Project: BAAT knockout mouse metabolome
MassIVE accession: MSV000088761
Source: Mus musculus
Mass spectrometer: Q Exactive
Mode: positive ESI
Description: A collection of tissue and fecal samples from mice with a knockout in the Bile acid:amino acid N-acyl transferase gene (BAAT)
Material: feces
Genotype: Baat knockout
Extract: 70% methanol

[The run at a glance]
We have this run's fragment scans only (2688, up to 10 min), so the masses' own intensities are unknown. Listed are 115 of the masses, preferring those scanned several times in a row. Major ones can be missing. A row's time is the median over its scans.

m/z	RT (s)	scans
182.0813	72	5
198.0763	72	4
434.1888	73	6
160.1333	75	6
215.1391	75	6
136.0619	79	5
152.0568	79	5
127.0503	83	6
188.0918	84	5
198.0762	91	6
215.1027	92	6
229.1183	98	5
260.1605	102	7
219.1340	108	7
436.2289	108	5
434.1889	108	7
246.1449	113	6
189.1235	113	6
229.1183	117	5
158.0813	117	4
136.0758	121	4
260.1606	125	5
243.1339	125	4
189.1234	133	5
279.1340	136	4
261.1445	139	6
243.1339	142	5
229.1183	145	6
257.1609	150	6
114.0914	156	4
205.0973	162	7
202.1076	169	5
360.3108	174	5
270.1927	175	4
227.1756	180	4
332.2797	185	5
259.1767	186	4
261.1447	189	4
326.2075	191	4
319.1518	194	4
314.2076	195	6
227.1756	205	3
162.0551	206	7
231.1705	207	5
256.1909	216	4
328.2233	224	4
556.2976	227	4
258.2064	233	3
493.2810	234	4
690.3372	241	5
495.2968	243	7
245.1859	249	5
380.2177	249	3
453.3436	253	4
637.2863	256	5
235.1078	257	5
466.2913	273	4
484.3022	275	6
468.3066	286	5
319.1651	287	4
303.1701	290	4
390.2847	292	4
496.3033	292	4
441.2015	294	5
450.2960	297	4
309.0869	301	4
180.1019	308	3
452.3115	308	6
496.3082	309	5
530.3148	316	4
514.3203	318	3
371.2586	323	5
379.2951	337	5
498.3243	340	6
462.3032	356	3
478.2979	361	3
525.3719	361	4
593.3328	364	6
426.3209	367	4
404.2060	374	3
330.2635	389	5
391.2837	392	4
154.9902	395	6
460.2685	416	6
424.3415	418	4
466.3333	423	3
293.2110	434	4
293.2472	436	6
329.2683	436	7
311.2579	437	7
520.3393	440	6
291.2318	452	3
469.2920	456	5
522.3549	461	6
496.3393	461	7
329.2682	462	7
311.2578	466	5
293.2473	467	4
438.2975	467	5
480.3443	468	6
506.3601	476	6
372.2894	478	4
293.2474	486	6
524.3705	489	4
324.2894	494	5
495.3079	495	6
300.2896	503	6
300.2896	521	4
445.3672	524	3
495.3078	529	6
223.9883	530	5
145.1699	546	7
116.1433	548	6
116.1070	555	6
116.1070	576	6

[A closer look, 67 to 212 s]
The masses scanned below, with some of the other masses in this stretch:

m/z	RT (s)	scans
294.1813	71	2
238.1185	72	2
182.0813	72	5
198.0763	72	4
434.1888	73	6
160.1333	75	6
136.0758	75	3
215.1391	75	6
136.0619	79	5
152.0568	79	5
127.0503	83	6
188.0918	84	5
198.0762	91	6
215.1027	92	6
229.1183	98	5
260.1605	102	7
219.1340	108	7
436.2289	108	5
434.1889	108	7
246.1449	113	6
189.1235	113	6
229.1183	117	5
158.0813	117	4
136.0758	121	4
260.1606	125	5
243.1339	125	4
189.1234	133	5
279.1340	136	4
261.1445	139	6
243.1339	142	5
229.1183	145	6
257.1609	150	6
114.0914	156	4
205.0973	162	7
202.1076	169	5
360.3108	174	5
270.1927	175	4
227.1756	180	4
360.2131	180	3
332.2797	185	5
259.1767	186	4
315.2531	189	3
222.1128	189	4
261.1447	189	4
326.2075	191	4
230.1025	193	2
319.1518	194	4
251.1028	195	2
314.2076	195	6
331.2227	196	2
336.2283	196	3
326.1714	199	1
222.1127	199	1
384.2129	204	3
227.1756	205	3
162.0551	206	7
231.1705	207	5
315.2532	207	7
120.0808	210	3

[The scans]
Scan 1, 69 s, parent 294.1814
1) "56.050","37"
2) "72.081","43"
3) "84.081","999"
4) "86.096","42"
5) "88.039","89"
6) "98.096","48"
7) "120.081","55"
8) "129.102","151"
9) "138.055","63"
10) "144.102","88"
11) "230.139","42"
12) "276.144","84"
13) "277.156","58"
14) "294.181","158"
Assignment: Ion formula C15H24N3O3+; adduct and structure open. Class: Carboxylic acids and derivatives.
Peaks:
  72.081: C4H10N+
  84.081: C5H10N+
  86.096: C5H12N+
  88.039: C3H6NO2+
  98.096: C6H12N+ loss of C9H12N2O3
  120.081: C8H10N+ loss of C7H14N2O3
  129.102: C6H13N2O+ loss of C9H11NO2
  138.055: C7H8NO2+ loss of C8H16N2O
  144.102: C7H14NO2+ loss of C8H10N2O
  277.156: C15H21N2O3+ loss of NH3
  294.181: C15H24N3O3+ (precursor)

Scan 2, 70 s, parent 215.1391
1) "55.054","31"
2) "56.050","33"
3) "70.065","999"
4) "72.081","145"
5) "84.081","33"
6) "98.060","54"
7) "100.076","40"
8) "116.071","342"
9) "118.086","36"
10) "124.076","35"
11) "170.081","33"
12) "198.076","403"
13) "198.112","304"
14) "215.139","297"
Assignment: Ion C10H19N2O3+, likely [M+H]+ of C10H18N2O3; structure open. Class: Carboxylic acids and derivatives.
Ranked candidates for C10H18N2O3 [M+H]+:
  1-(5-aminopentanoyl)pyrrolidine-2-carboxylic acid, NCCCCC(=O)N1CCCC1C(=O)O (in silico) 0.19
  other 0.81
Peaks:
  70.065: C4H8N+ loss of C6H11NO3
  72.081: C4H10N+ loss of C6H9NO3
  98.060: C5H8NO+ loss of C5H11NO2
  116.071: C5H10NO2+ loss of C5H9NO
  198.112: C10H16NO3+ loss of NH3
  215.139: C10H19N2O3+ (precursor)

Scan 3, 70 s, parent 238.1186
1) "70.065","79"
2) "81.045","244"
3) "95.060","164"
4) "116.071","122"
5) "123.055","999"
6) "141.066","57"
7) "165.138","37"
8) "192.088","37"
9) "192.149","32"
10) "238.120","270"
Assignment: Ion C11H16N3O3+, likely [M+H]+ of C11H15N3O3; structure open. Class: Carboxylic acids and derivatives.
Ranked candidates for C11H15N3O3 [M+H]+:
  O=C(O)C1CCCN1C(=O)CCc1c[nH]cn1 (in silico) 0.21
  other 0.79
Peaks:
  70.065: C4H8N+ loss of C7H8N2O3
  81.045: C4H5N2+ loss of C7H11NO3
  95.060: C5H7N2+ loss of C6H9NO3
  116.071: C5H10NO2+ loss of C6H6N2O
  123.055: C6H7N2O+ loss of C5H9NO2
  141.066: C6H9N2O2+ loss of C5H7NO
  238.120: C11H16N3O3+ (precursor)

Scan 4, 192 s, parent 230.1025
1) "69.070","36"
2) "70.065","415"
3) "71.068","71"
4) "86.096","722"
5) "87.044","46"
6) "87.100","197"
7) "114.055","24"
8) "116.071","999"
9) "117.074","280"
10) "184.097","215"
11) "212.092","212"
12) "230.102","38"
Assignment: Ion C10H16NO5+, likely [M+H]+ of C10H15NO5; structure open.
Ranked candidates for C10H15NO5 [M+H]+:
  1-(4-carboxybutanoyl)pyrrolidine-2-carboxylic acid, O=C(O)CCCC(=O)N1CCCC1C(=O)O 0.16
  CC(CC(=O)O)C(=O)N1CCCC1C(=O)O 0.16
  1-[(3R)-3-carboxybutanoyl]pyrrolidine-2-carboxylic acid, CC(CC(=O)N1CCCC1C(=O)O)C(=O)O 0.16
  other 0.52
Peaks:
  70.065: C4H8N+ loss of C6H8O5
  86.096: C5H12N+ loss of C5H4O5
  87.044: C4H7O2+ loss of C6H9NO3
  116.071: C5H10NO2+ loss of C5H6O3
  184.097: C9H14NO3+ loss of CH2O2
  212.092: C10H14NO4+ loss of H2O
  230.102: C10H16NO5+ (precursor)

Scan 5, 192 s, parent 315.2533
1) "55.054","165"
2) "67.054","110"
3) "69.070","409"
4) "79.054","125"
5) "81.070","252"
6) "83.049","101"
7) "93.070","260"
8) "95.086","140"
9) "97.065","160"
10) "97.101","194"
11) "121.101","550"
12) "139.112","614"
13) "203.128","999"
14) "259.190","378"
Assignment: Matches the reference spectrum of Dibutyl sebacate. Formula C18H34O4, ion [M+H]+, structure CCCCOC(=O)CCCCCCCCC(=O)OCCCC. Stereochemistry is not determined.
Peaks:
  55.054: C4H7+
  67.054: C5H7+
  69.070: C5H9+
  79.054: C6H7+
  81.070: C6H9+
  83.049: C5H7O+
  93.070: C7H9+
  95.086: C7H11+
  97.065: C6H9O+
  97.101: C7H13+
  121.101: C9H13+
  139.112: C9H15O+ loss of C9H20O3
  203.128: C10H19O4+ loss of C8H16
  259.190: C14H27O4+ (piece *OC(=O)CCCCCCCCC(=O)OCCCC)

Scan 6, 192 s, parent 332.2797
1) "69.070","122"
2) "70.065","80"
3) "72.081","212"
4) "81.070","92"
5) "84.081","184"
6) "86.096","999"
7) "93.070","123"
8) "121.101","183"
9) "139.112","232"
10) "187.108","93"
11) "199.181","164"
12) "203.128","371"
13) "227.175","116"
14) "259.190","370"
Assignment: Ion formula C18H38NO4+; adduct and structure open.
Peaks:
  69.070: C5H9+
  81.070: C6H9+
  93.070: C7H9+
  121.101: C9H13+
  139.112: C9H15O+
  203.128: C10H19O4+ loss of C8H19N
  259.190: C14H27O4+ loss of C4H11N

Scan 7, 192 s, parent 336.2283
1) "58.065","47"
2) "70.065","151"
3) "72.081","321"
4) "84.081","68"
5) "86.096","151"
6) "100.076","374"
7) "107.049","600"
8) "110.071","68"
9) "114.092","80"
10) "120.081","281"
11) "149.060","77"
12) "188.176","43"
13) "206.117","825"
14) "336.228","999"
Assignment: Ion C18H30N3O3+, likely [M+H]+ of C18H29N3O3; structure open.
Ranked candidates for C18H29N3O3 [M+H]+:
  CC(=O)NCCCCNCCCNC(=O)CCc1ccc(O)cc1 (in silico) 0.20
  CC(=O)NCCCNCCCCNC(=O)CCc1ccc(O)cc1 (in silico) 0.03
  other 0.77
Peaks:
  58.065: C3H8N+
  70.065: C4H8N+
  72.081: C4H10N+
  84.081: C5H10N+
  86.096: C5H12N+
  100.076: C5H10NO+
  107.049: C7H7O+
  110.071: C5H8N3+
  114.092: C6H12NO+
  120.081: C8H10N+
  149.060: C9H9O2+ loss of C9H21N3O
  188.176: C9H22N3O+ loss of C9H8O2
  206.117: C12H16NO2+ loss of C6H14N2O
  336.228: C18H30N3O3+ (precursor)

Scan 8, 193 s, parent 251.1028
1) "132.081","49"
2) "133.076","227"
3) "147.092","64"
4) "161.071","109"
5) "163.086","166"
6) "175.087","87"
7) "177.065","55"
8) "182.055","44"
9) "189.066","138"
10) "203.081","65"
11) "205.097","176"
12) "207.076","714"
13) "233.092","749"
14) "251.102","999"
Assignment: Ion formula C12H15N2O4+; adduct and structure open.
Peaks:
  132.081: C9H10N+ loss of C3H5NO4
  133.076: C8H9N2+ loss of C4H6O4
  147.092: C9H11N2+ loss of C3H4O4
  161.071: C9H9N2O+ loss of C3H6O3
  163.086: C9H11N2O+ loss of C3H4O3
  175.087: C10H11N2O+ loss of C2H4O3
  177.065: C9H9N2O2+ loss of C3H6O2
  189.066: C10H9N2O2+ loss of C2H6O2
  203.081: C11H11N2O2+ loss of CH4O2
  205.097: C11H13N2O2+ loss of CH2O2
  207.076: C10H11N2O3+ loss of C2H4O
  233.092: C12H13N2O3+ loss of H2O
  251.102: C12H15N2O4+ (precursor)

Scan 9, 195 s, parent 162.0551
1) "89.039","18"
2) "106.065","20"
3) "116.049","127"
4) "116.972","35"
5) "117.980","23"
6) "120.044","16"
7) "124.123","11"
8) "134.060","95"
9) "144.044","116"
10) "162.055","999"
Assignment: Ion C9H8NO2+, likely [M+H]+ of C9H7NO2; structure open. Class: Quinolines and derivatives.
Ranked candidates for C9H7NO2 [M+H]+:
  Quinoline-4,8-diol, Oc1ccnc2c(O)cccc12 0.06
  quinoline-2,6-diol, Oc1ccc2nc(O)ccc2c1 0.05
  1,5-isoquinolinediol, O=c1[nH]ccc2c(O)cccc12 0.04
  4,6-Dihydroxyquinoline, O=c1cc[nH]c2ccc(O)cc12 0.04
  other 0.81
Peaks:
  89.039: C7H5+ loss of C2H3NO2
  106.065: C7H8N+ loss of C2O2
  116.049: C8H6N+ loss of CH2O2
  120.044: C7H6NO+ loss of C2H2O
  134.060: C8H8NO+ loss of CO
  144.044: C9H6NO+ loss of H2O
  162.055: C9H8NO2+ (precursor)

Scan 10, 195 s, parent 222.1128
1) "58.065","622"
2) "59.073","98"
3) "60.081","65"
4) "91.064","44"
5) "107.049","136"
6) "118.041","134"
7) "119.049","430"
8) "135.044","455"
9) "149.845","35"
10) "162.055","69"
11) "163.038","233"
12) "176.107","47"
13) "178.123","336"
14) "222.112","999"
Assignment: Ion formula C12H16NO3+; adduct and structure open.
Peaks:
  58.065: C3H8N+ loss of C9H8O3
  60.081: C3H10N+ loss of C9H6O3
  107.049: C7H7O+ loss of C5H9NO2
  118.041: C8H6O+•
  119.049: C8H7O+ loss of C4H9NO2
  135.044: C8H7O2+ loss of C4H9NO
  162.055: C9H8NO2+ loss of C3H8O
  163.038: C9H7O3+ loss of C3H9N
  176.107: C11H14NO+ loss of CH2O2
  178.123: C11H16NO+ loss of CO2
  222.112: C12H16NO3+ (precursor)

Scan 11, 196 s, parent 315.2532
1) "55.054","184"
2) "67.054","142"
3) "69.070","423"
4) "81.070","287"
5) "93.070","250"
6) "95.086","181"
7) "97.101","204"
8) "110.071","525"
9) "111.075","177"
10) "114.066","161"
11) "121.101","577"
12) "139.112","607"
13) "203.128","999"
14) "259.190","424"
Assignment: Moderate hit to Dibutyl sebacate, CCCCOC(=O)CCCCCCCCC(=O)OCCCC; C18H34O4 as [M+H]+. The formula is firmer than the structure.
Peaks:
  55.054: C4H7+
  67.054: C5H7+
  69.070: C5H9+
  81.070: C6H9+
  93.070: C7H9+
  95.086: C7H11+
  97.101: C7H13+
  121.101: C9H13+
  139.112: C9H15O+ loss of C9H20O3
  203.128: C10H19O4+ loss of C8H16
  259.190: C14H27O4+ loss of C4H8

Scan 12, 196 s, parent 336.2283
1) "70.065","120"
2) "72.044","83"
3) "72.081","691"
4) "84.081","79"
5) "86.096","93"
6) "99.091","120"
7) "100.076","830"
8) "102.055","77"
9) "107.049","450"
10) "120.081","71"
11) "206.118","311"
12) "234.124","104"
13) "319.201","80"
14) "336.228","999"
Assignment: Ion C18H30N3O3+, likely [M+H]+ of C18H29N3O3; structure open.
Ranked candidates for C18H29N3O3 [M+H]+:
  CC(=O)NCCCCNCCCNC(=O)CCc1ccc(O)cc1 (in silico) 0.20
  CC(=O)NCCCNCCCCNC(=O)CCc1ccc(O)cc1 (in silico) 0.03
  other 0.77
Peaks:
  70.065: C4H8N+
  72.044: C3H6NO+
  72.081: C4H10N+
  84.081: C5H10N+
  86.096: C5H12N+
  99.091: C5H11N2+
  100.076: C5H10NO+
  102.055: C4H8NO2+
  107.049: C7H7O+
  120.081: C8H10N+
  206.118: C12H16NO2+ loss of C6H14N2O
  234.124: C12H16N3O2+ loss of C6H14O
  319.201: C18H27N2O3+ loss of NH3
  336.228: C18H30N3O3+ (precursor)

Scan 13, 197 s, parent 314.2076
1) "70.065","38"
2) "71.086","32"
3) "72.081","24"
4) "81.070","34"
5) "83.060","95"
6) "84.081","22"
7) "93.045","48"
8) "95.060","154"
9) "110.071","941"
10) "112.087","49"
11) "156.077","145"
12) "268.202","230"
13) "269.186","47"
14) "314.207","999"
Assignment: Level 3: related to the [M+H]+ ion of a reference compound, CCCCCCCCC(=O)NC(Cc1c[nH]cn1)C(=O)O, with +H2O (+18.0106 Da). 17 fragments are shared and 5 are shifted. Ion formula C15H28N3O4+. Most simply water added: a hydrated form, or a less dehydrated ion of the same compound, position undetermined. Treat the relationship as a lead only.
Peaks:
  70.065: C4H8N+
  72.081: C4H10N+
  81.070: C6H9+
  83.060: C4H7N2+
  84.081: C5H10N+
  93.045: C5H5N2+
  95.060: C5H7N2+
  110.071: C5H8N3+
  112.087: C5H10N3+
  156.077: C6H10N3O2+ loss of C9H18O2
  268.202: C14H26N3O2+ loss of CH2O2
  269.186: C14H25N2O3+ loss of CH3NO
  314.207: C15H28N3O4+ (precursor)

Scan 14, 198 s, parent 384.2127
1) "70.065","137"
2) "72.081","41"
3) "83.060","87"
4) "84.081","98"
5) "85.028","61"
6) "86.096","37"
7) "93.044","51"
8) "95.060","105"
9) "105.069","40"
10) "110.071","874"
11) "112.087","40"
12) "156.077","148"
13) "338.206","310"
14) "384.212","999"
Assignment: Ion C18H30N3O6+, likely [M+H]+ of C18H29N3O6; structure open.
Peaks:
  70.065: C4H8N+
  72.081: C4H10N+
  83.060: C4H7N2+
  84.081: C5H10N+
  85.028: C4H5O2+
  86.096: C5H12N+
  93.044: C5H5N2+
  95.060: C5H7N2+
  105.069: C8H9+
  110.071: C5H8N3+
  112.087: C5H10N3+
  156.077: C6H10N3O2+
  338.206: C17H28N3O4+ loss of CH2O2
  384.212: C18H30N3O6+ (precursor)

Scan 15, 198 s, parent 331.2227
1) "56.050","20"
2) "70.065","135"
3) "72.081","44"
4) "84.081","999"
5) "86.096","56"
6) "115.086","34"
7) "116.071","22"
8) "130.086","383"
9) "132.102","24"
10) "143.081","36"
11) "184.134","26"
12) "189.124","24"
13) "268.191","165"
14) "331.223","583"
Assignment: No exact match. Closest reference: Lys-C8:0, CCCCCCCC(=O)NC(CCCCN)C(=O)O ([M+H]+ 273.2173), shifted by +58.0055 (+C2H2O2). (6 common, 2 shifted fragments) So [M+H]+ of C16H30N2O5. The link is tentative.
Peaks:
  70.065: C4H8N+
  72.081: C4H10N+
  84.081: C5H10N+
  86.096: C5H12N+
  116.071: C5H10NO2+
  130.086: C6H12NO2+
  184.134: C10H18NO2+ loss of C6H13NO3
  268.191: C15H26NO3+ loss of CH5NO2
  331.223: C16H31N2O5+ (precursor)

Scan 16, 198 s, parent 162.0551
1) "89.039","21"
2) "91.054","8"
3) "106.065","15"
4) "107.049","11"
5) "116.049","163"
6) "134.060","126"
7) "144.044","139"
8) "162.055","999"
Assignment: Ion formula C9H8NO2+; adduct and structure open.
Peaks:
  89.039: C7H5+ loss of C2H3NO2
  91.054: C7H7+ loss of C2HNO2
  106.065: C7H8N+ loss of C2O2
  107.049: C7H7O+ loss of C2HNO
  116.049: C8H6N+ loss of CH2O2
  134.060: C8H8NO+ loss of CO
  144.044: C9H6NO+ loss of H2O
  162.055: C9H8NO2+ (precursor)

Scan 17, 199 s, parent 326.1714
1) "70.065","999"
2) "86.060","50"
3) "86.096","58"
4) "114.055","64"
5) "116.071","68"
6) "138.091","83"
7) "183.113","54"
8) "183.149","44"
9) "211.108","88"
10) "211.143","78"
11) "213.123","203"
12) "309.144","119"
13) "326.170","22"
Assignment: Ion C15H24N3O5+, likely [M+H]+ of C15H23N3O5; structure open.
Peaks:
  70.065: C4H8N+
  86.060: C4H8NO+
  86.096: C5H12N+
  114.055: C5H8NO2+
  116.071: C5H10NO2+
  138.091: C8H12NO+ loss of C7H12N2O4
  183.113: C9H15N2O2+ loss of C6H9NO3
  183.149: C10H19N2O+ loss of C5H5NO4
  211.108: C10H15N2O3+ loss of C5H9NO2
  211.143: C11H19N2O2+ loss of C4H5NO3
  213.123: C10H17N2O3+ loss of C5H7NO2
  309.144: C15H21N2O5+ loss of NH3
  326.170: C15H24N3O5+ (precursor)

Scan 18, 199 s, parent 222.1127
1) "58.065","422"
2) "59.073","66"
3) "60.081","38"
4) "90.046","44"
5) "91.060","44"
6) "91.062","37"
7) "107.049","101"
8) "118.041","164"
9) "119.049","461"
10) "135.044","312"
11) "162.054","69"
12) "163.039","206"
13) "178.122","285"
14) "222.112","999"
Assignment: Ion formula C12H16NO3+; adduct and structure open.
Peaks:
  58.065: C3H8N+ loss of C9H8O3
  60.081: C3H10N+ loss of C9H6O3
  107.049: C7H7O+ loss of C5H9NO2
  118.041: C8H6O+•
  119.049: C8H7O+ loss of C4H9NO2
  135.044: C8H7O2+ loss of C4H9NO
  162.054: C9H8NO2+ loss of C3H8O
  163.039: C9H7O3+ loss of C3H9N
  178.122: C11H16NO+ loss of CO2
  222.112: C12H16NO3+ (precursor)

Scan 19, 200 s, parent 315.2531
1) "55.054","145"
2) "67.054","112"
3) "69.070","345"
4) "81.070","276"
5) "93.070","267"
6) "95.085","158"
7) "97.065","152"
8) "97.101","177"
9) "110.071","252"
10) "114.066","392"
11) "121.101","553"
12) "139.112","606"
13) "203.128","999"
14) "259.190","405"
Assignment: [M+H]+, C18H34O4, CCCCOC(=O)CCCCCCCCC(=O)OCCCC, Dibutyl sebacate [level 2] Isomers are not excluded.
Peaks:
  55.054: C4H7+
  67.054: C5H7+
  69.070: C5H9+
  81.070: C6H9+
  93.070: C7H9+
  95.085: C7H11+
  97.065: C6H9O+
  97.101: C7H13+
  121.101: C9H13+
  139.112: C9H15O+ loss of C9H20O3
  203.128: C10H19O4+ loss of C8H16
  259.190: C14H27O4+ (piece *OC(=O)CCCCCCCCC(=O)OCCCC)

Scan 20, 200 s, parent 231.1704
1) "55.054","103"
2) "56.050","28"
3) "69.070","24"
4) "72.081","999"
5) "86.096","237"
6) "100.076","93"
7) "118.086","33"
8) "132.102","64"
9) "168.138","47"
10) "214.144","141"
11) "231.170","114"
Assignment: Ion C11H23N2O3+, likely [M+H]+ of C11H22N2O3; structure open.
Ranked candidates for C11H22N2O3 [M+H]+:
  Valylleucine, CC(C)CC(NC(=O)C(N)C(C)C)C(=O)O 0.15
  ValylIsoleucine, CCC(C)C(NC(=O)C(N)C(C)C)C(=O)O 0.09
  other 0.76
Peaks:
  55.054: C4H7+ loss of C7H16N2O3
  72.081: C4H10N+ loss of C7H13NO3
  86.096: C5H12N+ loss of C6H11NO3
  100.076: C5H10NO+ loss of C6H13NO2
  132.102: C6H14NO2+ loss of C5H9NO
  168.138: C10H18NO+ loss of CH5NO2
  214.144: C11H20NO3+ loss of NH3
  231.170: C11H23N2O3+ (precursor)

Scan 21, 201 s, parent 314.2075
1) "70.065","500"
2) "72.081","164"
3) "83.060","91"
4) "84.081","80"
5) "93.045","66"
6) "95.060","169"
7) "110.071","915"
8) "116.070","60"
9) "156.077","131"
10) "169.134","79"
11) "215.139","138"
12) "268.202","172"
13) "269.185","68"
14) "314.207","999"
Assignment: Tentative composition C15H28N3O4+.
Peaks:
  70.065: C4H8N+
  72.081: C4H10N+
  83.060: C4H7N2+
  84.081: C5H10N+
  93.045: C5H5N2+
  95.060: C5H7N2+
  110.071: C5H8N3+
  116.070: C5H10NO2+ loss of C10H18N2O2
  156.077: C6H10N3O2+ loss of C9H18O2
  169.134: C9H17N2O+ loss of C6H11NO3
  215.139: C10H19N2O3+ loss of C5H9NO
  268.202: C14H26N3O2+ loss of CH2O2
  269.185: C14H25N2O3+ loss of CH3NO
  314.207: C15H28N3O4+ (precursor)

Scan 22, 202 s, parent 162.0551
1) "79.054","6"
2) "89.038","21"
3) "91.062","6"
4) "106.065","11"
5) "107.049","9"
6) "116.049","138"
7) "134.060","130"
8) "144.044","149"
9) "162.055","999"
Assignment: Ion formula C9H8NO2+; adduct and structure open.
Peaks:
  79.054: C6H7+ loss of C3HNO2
  89.038: C7H5+ loss of C2H3NO2
  106.065: C7H8N+ loss of C2O2
  107.049: C7H7O+ loss of C2HNO
  116.049: C8H6N+ loss of CH2O2
  134.060: C8H8NO+ loss of CO
  144.044: C9H6NO+ loss of H2O
  162.055: C9H8NO2+ (precursor)

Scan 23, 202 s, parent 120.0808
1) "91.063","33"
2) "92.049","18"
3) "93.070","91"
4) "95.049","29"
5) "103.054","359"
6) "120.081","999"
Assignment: Ion formula C8H10N+; adduct and structure open.
Peaks:
  92.049: C6H6N+ loss of C2H4
  93.070: C7H9+ loss of HCN
  103.054: C8H7+ loss of NH3
  120.081: C8H10N+ (precursor)

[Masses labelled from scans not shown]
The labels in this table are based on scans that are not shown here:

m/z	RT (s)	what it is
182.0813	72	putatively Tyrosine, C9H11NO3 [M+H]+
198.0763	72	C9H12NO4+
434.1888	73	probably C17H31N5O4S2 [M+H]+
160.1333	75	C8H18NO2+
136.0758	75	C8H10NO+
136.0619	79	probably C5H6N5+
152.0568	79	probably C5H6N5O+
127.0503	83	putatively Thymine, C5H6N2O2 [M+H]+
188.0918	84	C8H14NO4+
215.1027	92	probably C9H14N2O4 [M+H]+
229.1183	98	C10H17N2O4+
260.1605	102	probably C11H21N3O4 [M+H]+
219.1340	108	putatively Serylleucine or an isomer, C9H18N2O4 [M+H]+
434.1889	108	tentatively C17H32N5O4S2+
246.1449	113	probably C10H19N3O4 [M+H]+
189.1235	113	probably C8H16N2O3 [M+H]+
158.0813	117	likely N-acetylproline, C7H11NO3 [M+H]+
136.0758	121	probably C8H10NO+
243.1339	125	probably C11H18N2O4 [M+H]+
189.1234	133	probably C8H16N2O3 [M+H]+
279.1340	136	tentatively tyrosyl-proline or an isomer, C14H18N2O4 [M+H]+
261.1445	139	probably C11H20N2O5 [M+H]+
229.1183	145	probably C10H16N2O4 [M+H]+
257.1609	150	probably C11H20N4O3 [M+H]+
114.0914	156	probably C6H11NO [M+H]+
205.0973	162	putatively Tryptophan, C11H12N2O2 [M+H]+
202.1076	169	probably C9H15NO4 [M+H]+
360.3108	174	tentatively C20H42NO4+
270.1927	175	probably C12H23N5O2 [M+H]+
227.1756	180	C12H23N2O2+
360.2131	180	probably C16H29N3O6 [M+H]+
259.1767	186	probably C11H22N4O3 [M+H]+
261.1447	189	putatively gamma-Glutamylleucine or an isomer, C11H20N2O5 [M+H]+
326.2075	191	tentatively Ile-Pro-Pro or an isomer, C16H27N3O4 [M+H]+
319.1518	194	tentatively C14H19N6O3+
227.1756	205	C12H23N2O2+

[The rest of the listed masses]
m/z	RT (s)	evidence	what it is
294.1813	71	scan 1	C15H24N3O3+
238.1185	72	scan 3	probably C11H15N3O3 [M+H]+
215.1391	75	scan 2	probably C10H18N2O3 [M+H]+
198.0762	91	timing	probably [M+H-NH3]+ of the molecule that gives 215.1027 (C9H14N2O4)
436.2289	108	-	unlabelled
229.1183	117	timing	probably [M+H-NH3]+ of the molecule that gives 246.1449 (C10H19N3O4)
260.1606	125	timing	probably [M+NH4]+ of the molecule that gives 243.1339 (C11H18N2O4)
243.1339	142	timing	probably [M+H-H2O]+ of the molecule that gives 261.1445 (C11H20N2O5)
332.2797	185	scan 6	C18H38NO4+
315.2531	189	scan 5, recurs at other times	putatively Dibutyl sebacate, C18H34O4 [M+H]+, usually a lab contaminant (perhaps background, or a peak's tail)
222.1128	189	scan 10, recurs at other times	C12H16NO3+ (perhaps background, or a peak's tail)
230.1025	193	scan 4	probably C10H15NO5 [M+H]+
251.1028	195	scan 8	C12H15N2O4+
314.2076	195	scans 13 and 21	C15H28N3O4+
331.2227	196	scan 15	probably C16H30N2O5 [M+H]+
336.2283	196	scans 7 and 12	probably C18H29N3O3 [M+H]+
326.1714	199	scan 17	probably C15H23N3O5 [M+H]+
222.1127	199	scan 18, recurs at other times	C12H16NO3+ (perhaps background, or a peak's tail)
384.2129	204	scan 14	probably C18H29N3O6 [M+H]+
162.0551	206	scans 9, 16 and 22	probably C9H7NO2 [M+H]+
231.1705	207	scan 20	probably C11H22N2O3 [M+H]+
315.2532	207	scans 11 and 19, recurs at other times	putatively Dibutyl sebacate, C18H34O4 [M+H]+, usually a lab contaminant (perhaps background, or a peak's tail)
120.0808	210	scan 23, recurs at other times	C8H10N+ (perhaps background, or a peak's tail)

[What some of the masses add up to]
- At 92 s, 2 masses probably come from one molecule, C9H14N2O4: 215.1027 [M+H]+ and 198.0762 [M+H-NH3]+.
- At 113 s, 2 masses probably come from one molecule, C10H19N3O4: 246.1449 [M+H]+ and 229.1183 [M+H-NH3]+.
- At 125 s, 2 masses probably come from one molecule, C11H18N2O4: 243.1339 [M+H]+ and 260.1606 [M+NH4]+.
- At 139 s, 2 masses probably come from one molecule, C11H20N2O5: 261.1445 [M+H]+ and 243.1339 [M+H-H2O]+.